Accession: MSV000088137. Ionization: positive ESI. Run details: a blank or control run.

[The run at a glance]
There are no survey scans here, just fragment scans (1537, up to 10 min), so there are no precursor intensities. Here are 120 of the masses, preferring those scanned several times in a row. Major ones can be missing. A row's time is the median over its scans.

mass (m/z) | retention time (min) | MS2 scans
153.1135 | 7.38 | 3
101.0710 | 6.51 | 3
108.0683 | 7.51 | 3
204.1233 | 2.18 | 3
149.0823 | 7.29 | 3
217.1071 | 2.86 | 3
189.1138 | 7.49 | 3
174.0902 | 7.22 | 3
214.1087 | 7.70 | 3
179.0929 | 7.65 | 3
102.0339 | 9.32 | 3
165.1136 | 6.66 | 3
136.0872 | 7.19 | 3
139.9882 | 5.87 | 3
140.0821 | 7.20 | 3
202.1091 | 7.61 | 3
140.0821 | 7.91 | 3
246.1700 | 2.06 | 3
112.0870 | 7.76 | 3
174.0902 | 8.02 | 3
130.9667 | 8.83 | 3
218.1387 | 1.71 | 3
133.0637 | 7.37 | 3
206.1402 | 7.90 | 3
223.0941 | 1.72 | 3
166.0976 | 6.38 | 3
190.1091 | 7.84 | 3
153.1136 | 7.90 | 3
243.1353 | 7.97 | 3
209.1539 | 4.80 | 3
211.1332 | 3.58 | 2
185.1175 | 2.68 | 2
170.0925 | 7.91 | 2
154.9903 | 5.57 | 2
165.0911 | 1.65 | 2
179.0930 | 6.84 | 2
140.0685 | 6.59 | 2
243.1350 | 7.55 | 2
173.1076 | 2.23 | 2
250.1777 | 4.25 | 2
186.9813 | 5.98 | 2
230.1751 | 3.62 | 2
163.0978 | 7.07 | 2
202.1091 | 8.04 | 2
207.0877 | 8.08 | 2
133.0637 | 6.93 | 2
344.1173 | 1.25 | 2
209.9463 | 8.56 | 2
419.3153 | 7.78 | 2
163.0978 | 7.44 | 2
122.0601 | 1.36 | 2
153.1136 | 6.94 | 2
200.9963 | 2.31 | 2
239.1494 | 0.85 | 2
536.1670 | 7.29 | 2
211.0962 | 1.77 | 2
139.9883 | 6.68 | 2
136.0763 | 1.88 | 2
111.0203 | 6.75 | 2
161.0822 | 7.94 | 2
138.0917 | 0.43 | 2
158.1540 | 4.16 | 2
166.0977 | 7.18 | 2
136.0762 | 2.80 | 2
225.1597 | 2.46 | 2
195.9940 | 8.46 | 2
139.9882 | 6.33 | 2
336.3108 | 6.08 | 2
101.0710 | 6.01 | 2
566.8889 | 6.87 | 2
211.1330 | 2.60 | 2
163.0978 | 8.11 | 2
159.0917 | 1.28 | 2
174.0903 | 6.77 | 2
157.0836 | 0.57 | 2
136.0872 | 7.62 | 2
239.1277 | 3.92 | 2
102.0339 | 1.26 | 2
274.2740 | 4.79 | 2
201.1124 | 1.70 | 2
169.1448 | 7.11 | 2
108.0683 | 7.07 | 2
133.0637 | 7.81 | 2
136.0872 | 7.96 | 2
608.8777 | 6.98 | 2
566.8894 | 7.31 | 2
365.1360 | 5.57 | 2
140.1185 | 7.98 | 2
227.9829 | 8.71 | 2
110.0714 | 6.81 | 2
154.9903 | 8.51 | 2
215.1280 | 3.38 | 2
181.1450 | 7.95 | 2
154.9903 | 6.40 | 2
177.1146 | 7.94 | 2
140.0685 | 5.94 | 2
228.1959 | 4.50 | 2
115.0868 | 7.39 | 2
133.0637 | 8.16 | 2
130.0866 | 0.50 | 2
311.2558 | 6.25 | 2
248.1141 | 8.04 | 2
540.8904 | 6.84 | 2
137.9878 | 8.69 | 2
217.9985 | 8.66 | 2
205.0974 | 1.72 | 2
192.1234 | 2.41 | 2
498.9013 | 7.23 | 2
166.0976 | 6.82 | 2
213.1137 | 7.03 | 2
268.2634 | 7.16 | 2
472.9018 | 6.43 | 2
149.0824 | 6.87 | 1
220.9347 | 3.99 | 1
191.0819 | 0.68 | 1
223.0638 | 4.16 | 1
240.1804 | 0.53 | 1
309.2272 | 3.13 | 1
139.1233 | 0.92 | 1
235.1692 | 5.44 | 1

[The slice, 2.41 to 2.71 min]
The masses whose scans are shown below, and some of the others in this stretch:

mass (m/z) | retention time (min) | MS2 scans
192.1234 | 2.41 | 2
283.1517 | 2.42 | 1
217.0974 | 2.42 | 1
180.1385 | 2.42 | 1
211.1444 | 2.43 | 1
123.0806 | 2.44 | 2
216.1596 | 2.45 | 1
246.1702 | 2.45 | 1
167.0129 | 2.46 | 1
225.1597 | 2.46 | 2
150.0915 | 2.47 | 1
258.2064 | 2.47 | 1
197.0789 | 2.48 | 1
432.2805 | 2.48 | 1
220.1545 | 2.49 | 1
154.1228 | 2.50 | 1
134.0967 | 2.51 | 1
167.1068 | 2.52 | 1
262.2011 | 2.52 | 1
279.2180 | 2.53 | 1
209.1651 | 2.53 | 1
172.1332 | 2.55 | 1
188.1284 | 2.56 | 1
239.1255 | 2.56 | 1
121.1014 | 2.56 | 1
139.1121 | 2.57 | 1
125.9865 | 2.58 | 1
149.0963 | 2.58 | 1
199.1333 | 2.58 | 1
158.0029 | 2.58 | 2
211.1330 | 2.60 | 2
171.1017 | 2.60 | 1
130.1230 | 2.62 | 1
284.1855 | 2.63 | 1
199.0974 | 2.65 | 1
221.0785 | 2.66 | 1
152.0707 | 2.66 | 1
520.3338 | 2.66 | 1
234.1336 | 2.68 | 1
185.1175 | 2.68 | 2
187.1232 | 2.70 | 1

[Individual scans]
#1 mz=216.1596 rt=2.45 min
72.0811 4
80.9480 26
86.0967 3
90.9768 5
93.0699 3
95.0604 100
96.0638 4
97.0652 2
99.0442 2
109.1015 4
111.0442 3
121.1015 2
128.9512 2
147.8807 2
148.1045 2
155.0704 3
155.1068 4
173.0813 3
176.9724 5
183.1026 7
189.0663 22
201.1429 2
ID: Best ion formula, uncertain: C11H22NO3+. Much of the strong signal is not assigned to this ion.

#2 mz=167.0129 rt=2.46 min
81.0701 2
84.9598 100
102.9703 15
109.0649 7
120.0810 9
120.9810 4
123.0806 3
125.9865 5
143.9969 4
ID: Likely inorganic or metal-containing ion. (p = 0.80)

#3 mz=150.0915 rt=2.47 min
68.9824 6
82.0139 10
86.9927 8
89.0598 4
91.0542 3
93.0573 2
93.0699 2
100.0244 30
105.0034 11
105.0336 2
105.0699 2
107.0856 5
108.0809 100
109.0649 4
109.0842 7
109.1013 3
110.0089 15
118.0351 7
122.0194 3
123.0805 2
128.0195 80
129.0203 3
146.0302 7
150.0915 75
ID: Ion C9H12NO+, likely [M+H]+ of C9H11NO; structure open.

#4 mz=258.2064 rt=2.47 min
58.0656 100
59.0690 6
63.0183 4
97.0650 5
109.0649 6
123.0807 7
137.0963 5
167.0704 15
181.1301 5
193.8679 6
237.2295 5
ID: Ion C14H28NO3+, likely [M+H]+ of C14H27NO3; structure open. (p = 0.83).
Structure candidates for C14H27NO3 [M+H]+, most likely first:
  0.11 tert-butyl N-cyclohexyl-N-(3-hydroxypropyl)carbamate, CC(C)(C)OC(=O)N(CCCO)C1CCCCC1
  0.89 other
Peaks:
  m/z 137.0963 C9H13O+
  m/z 123.0807 C8H11O+
  m/z 109.0649 C7H9O+
  m/z 97.0650 C6H9O+
  m/z 58.0656 C3H8N+

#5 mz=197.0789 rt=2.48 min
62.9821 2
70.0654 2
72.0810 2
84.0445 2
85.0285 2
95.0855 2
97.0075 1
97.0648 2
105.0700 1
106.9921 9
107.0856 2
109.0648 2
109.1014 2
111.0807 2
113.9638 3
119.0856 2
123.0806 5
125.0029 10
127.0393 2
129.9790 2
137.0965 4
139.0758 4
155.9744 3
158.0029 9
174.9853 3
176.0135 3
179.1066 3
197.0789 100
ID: Fragments with one fitting formula: 127.0393 C6H7O3+, 111.0807 C7H11O+, 95.0855 C7H11+, 85.0285 C4H5O2+.

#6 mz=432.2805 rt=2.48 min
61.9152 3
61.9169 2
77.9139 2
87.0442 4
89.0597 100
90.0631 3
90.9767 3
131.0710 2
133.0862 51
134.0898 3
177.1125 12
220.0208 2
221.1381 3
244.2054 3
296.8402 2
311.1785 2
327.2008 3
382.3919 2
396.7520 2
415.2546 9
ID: Likely Nonaethylene glycol, OCCOCCOCCOCCOCCOCCOCCOCCOCCO (C18H38O10, [M+NH4]+). (p = 0.87). Class: Organooxygen compounds.
Structure candidates for C18H38O10 [M+NH4]+, most likely first:
  0.87 Nonaethylene glycol, OCCOCCOCCOCCOCCOCCOCCOCCOCCO
  0.13 other
Peaks:
  m/z 415.2546 C18H39O10+
  m/z 177.1125 C8H17O4+ from *CCOCCOCCOCCO
  m/z 133.0862 C6H13O3+ from *CCOCCOCCO
  m/z 89.0597 C4H9O2+ from *CCOCCO

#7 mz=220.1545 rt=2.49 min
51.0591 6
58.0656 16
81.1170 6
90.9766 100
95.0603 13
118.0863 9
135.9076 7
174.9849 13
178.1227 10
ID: Ion formula C10H22NO4+; adduct and structure open. A better scan would help confirm this. Much of the strong signal is not assigned to this ion.

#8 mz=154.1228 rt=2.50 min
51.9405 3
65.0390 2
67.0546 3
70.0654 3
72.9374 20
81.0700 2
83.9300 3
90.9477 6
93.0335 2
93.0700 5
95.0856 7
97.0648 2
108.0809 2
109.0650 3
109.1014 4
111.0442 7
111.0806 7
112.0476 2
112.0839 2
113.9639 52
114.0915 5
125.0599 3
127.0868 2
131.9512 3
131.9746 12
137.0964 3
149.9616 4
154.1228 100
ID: Likely inorganic or metal-containing ion. (p = 0.80)

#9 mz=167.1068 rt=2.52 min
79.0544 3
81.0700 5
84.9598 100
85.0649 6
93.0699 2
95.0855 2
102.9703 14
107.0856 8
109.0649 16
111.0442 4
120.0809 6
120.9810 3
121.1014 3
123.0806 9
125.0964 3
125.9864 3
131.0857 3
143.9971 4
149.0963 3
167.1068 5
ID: Ion C10H15O2+, likely [M+H]+ of C10H14O2; structure open. Much of the strong signal is not assigned to this ion.

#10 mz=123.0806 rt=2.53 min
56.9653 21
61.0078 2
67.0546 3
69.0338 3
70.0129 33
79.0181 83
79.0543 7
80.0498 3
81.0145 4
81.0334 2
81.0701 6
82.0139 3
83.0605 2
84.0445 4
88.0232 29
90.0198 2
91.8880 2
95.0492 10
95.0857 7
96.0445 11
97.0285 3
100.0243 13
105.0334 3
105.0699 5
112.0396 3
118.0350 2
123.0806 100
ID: Ion C8H11O+, likely [M+H]+ of C8H10O; structure open.

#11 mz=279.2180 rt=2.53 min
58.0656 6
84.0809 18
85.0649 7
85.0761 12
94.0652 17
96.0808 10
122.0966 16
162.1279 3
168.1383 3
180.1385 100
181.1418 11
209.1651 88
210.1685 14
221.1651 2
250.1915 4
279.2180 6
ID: Ion C15H27N4O+, likely [M+H]+ of C15H26N4O; structure open. (p = 0.77).
Peaks:
  m/z 279.2180 precursor
  m/z 250.1915 C14H24N3O+
  m/z 209.1651 C12H21N2O+
  m/z 180.1385 C11H18NO+
  m/z 122.0966 C8H12N+
  m/z 96.0808 C6H10N+
  m/z 94.0652 C6H8N+
  m/z 85.0761 C4H9N2+
  m/z 85.0649 C5H9O+
  m/z 84.0809 C5H10N+
  m/z 58.0656 C3H8N+

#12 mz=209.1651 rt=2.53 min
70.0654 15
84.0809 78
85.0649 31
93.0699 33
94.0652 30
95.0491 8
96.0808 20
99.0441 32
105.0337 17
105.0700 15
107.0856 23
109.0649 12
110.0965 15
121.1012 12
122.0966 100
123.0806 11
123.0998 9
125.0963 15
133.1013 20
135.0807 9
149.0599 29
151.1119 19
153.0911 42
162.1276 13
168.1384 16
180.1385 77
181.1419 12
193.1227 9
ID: Ion C12H21N2O+, likely [M+H]+ of C12H20N2O; structure open. (p = 0.79).
Peaks:
  m/z 180.1385 C11H18NO+
  m/z 168.1384 C10H18NO+
  m/z 162.1276 C11H16N+
  m/z 151.1119 C10H15O+
  m/z 135.0807 C9H11O+
  m/z 133.1013 C10H13+
  m/z 125.0963 C8H13O+
  m/z 123.0806 C8H11O+
  m/z 122.0966 C8H12N+
  m/z 121.1012 C9H13+
  m/z 110.0965 C7H12N+
  m/z 109.0649 C7H9O+
  m/z 107.0856 C8H11+
  m/z 105.0700 C8H9+
  m/z 105.0337 C7H5O+
  m/z 96.0808 C6H10N+
  m/z 95.0491 C6H7O+
  m/z 94.0652 C6H8N+
  m/z 93.0699 C7H9+
  m/z 85.0649 C5H9O+
  m/z 84.0809 C5H10N+
  m/z 70.0654 C4H8N+

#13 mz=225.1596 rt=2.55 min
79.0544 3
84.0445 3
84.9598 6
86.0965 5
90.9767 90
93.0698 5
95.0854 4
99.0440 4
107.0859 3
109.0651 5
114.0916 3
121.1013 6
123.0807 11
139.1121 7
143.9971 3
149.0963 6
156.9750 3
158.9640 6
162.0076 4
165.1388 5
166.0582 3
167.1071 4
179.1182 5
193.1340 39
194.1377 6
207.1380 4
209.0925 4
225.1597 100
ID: Ion formula C12H21N2O2+; adduct and structure open. A better scan would help confirm this.

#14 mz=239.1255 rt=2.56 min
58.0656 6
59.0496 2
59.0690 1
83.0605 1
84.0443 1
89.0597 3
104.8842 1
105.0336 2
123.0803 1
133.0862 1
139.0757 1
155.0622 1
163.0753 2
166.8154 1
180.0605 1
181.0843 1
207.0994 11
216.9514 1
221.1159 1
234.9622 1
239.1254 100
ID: Best ion formula, uncertain: C11H20NaO4+. A better scan would help confirm this. (p = 0.87).
Peaks:
  m/z 239.1254 precursor
  m/z 221.1159 C11H18NaO3+
  m/z 207.0994 C10H16NaO3+
  m/z 181.0843 C8H14NaO3+
  m/z 139.0757 C8H11O2+
  m/z 133.0862 C6H13O3+
  m/z 123.0803 C8H11O+
  m/z 105.0336 C7H5O+
  m/z 89.0597 C4H9O2+
  m/z 59.0496 C3H7O+

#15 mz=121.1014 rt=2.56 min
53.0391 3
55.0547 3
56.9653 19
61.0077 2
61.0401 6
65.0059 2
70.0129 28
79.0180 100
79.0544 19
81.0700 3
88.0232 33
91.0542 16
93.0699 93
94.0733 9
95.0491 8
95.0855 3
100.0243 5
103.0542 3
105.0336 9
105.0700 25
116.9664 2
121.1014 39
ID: Ion formula C9H13+; adduct and structure open. A better scan would help confirm this.

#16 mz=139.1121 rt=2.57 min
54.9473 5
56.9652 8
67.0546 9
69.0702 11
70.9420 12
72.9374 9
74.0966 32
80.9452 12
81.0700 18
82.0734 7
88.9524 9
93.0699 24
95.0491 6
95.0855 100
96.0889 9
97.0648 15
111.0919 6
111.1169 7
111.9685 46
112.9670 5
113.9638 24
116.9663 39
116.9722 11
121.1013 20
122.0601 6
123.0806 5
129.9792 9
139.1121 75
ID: Best ion formula, uncertain: C9H15O+. A better scan would help confirm this. (p = 0.84).
Peaks:
  m/z 139.1121 precursor
  m/z 123.0806 C8H11O+
  m/z 121.1013 C9H13+
  m/z 111.1169 C8H15+
  m/z 97.0648 C6H9O+
  m/z 95.0855 C7H11+
  m/z 95.0491 C6H7O+
  m/z 93.0699 C7H9+
  m/z 81.0700 C6H9+
  m/z 69.0702 C5H9+
  m/z 67.0546 C5H7+

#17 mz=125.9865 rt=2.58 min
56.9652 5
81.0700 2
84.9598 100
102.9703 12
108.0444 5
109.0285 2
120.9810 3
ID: Probably not a sample metabolite as such: calcium adduct ion, CaC3H4NO2+. (p = 0.65)

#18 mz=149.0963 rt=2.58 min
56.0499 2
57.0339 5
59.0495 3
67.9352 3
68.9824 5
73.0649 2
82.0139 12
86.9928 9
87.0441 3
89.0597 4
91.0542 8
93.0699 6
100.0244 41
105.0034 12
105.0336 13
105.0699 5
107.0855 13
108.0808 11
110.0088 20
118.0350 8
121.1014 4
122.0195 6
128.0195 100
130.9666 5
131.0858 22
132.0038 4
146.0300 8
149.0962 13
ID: Ion formula C10H13O+; adduct and structure open. Much of the strong signal is not assigned to this ion.

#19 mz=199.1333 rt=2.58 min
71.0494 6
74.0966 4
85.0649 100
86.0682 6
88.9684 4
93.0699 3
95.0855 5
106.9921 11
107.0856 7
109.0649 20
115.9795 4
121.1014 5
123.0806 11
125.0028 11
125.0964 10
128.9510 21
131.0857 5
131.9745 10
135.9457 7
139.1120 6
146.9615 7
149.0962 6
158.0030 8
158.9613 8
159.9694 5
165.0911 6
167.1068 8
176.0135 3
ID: Ion C11H19O3+, likely [M+H]+ of C11H18O3; structure open. (p = 0.90).
Peaks:
  m/z 167.1068 C10H15O2+
  m/z 165.0911 C10H13O2+
  m/z 149.0962 C10H13O+
  m/z 139.1120 C9H15O+
  m/z 131.0857 C10H11+
  m/z 125.0964 C8H13O+
  m/z 123.0806 C8H11O+
  m/z 121.1014 C9H13+
  m/z 109.0649 C7H9O+
  m/z 107.0856 C8H11+
  m/z 95.0855 C7H11+
  m/z 85.0649 C5H9O+
  m/z 71.0494 C4H7O+

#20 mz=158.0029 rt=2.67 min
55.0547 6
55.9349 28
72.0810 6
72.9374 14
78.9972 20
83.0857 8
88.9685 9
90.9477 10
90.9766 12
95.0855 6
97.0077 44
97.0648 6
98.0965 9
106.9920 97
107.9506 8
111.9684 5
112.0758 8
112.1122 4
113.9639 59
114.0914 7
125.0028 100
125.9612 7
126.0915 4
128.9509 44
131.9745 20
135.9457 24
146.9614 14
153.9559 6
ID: Probably not a sample metabolite as such: iron adduct ion, FeC5H10O2+. A better scan would help confirm this. (p = 0.95)

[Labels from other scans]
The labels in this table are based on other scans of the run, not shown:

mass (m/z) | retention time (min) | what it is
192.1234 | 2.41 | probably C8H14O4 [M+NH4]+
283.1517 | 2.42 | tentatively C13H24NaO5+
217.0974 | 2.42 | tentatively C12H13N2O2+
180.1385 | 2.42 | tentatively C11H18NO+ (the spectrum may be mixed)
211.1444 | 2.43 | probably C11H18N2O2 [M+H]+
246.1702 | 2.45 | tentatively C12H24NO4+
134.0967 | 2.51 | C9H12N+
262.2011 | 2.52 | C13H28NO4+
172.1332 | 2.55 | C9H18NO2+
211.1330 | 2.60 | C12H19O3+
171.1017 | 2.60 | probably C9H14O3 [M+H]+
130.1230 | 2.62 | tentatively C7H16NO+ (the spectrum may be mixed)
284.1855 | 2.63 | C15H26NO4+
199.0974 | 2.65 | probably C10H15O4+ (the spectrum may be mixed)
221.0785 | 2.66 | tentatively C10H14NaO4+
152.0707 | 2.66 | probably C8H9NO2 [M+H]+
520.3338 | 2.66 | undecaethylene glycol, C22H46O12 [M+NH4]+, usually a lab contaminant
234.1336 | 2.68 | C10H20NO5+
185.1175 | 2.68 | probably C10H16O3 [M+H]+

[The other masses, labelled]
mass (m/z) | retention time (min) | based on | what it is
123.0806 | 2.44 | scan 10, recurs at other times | probably C8H10O [M+H]+ (perhaps background, or a peak's tail)
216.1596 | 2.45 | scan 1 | tentatively C11H22NO3+ (the spectrum may be mixed)
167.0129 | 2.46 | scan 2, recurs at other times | probably an inorganic or metal-containing ion (perhaps background, or a peak's tail)
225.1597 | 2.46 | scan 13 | probably C12H21N2O2+
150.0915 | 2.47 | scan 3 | probably C9H11NO [M+H]+
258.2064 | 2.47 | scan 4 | probably C14H27NO3 [M+H]+
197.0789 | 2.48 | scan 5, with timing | probably [M+Na]+ of the molecule that gives 192.1234 (C8H14O4)
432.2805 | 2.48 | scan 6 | likely Nonaethylene glycol, C18H38O10 [M+NH4]+, usually a lab contaminant
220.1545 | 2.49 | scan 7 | probably C10H22NO4+ (the spectrum may be mixed)
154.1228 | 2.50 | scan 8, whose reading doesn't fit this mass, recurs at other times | unknown (perhaps background, or a peak's tail)
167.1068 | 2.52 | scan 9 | probably C10H14O2 [M+H]+ (the spectrum may be mixed)
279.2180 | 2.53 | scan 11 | probably C15H26N4O [M+H]+
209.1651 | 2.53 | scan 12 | probably C12H20N2O [M+H]+
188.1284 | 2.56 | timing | probably [M+NH4]+ of the molecule that gives 171.1017 (C9H14O3)
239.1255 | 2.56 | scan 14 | tentatively C11H20NaO4+
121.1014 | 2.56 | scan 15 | probably C9H13+
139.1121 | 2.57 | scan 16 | tentatively C9H15O+
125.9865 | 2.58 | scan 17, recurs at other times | probably a calcium adduct ion (perhaps background, or a peak's tail)
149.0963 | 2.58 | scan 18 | probably C10H13O+ (the spectrum may be mixed)
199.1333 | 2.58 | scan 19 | probably C11H18O3 [M+H]+
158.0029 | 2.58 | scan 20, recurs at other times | probably an iron adduct ion (perhaps background, or a peak's tail)
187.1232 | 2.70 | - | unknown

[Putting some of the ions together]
- At 2.41 min, 2 masses probably come from one molecule, C8H14O4: 192.1234 [M+NH4]+ and 197.0789 [M+Na]+.
- At 2.60 min, 2 masses probably come from one molecule, C9H14O3: 171.1017 [M+H]+ and 188.1284 [M+NH4]+.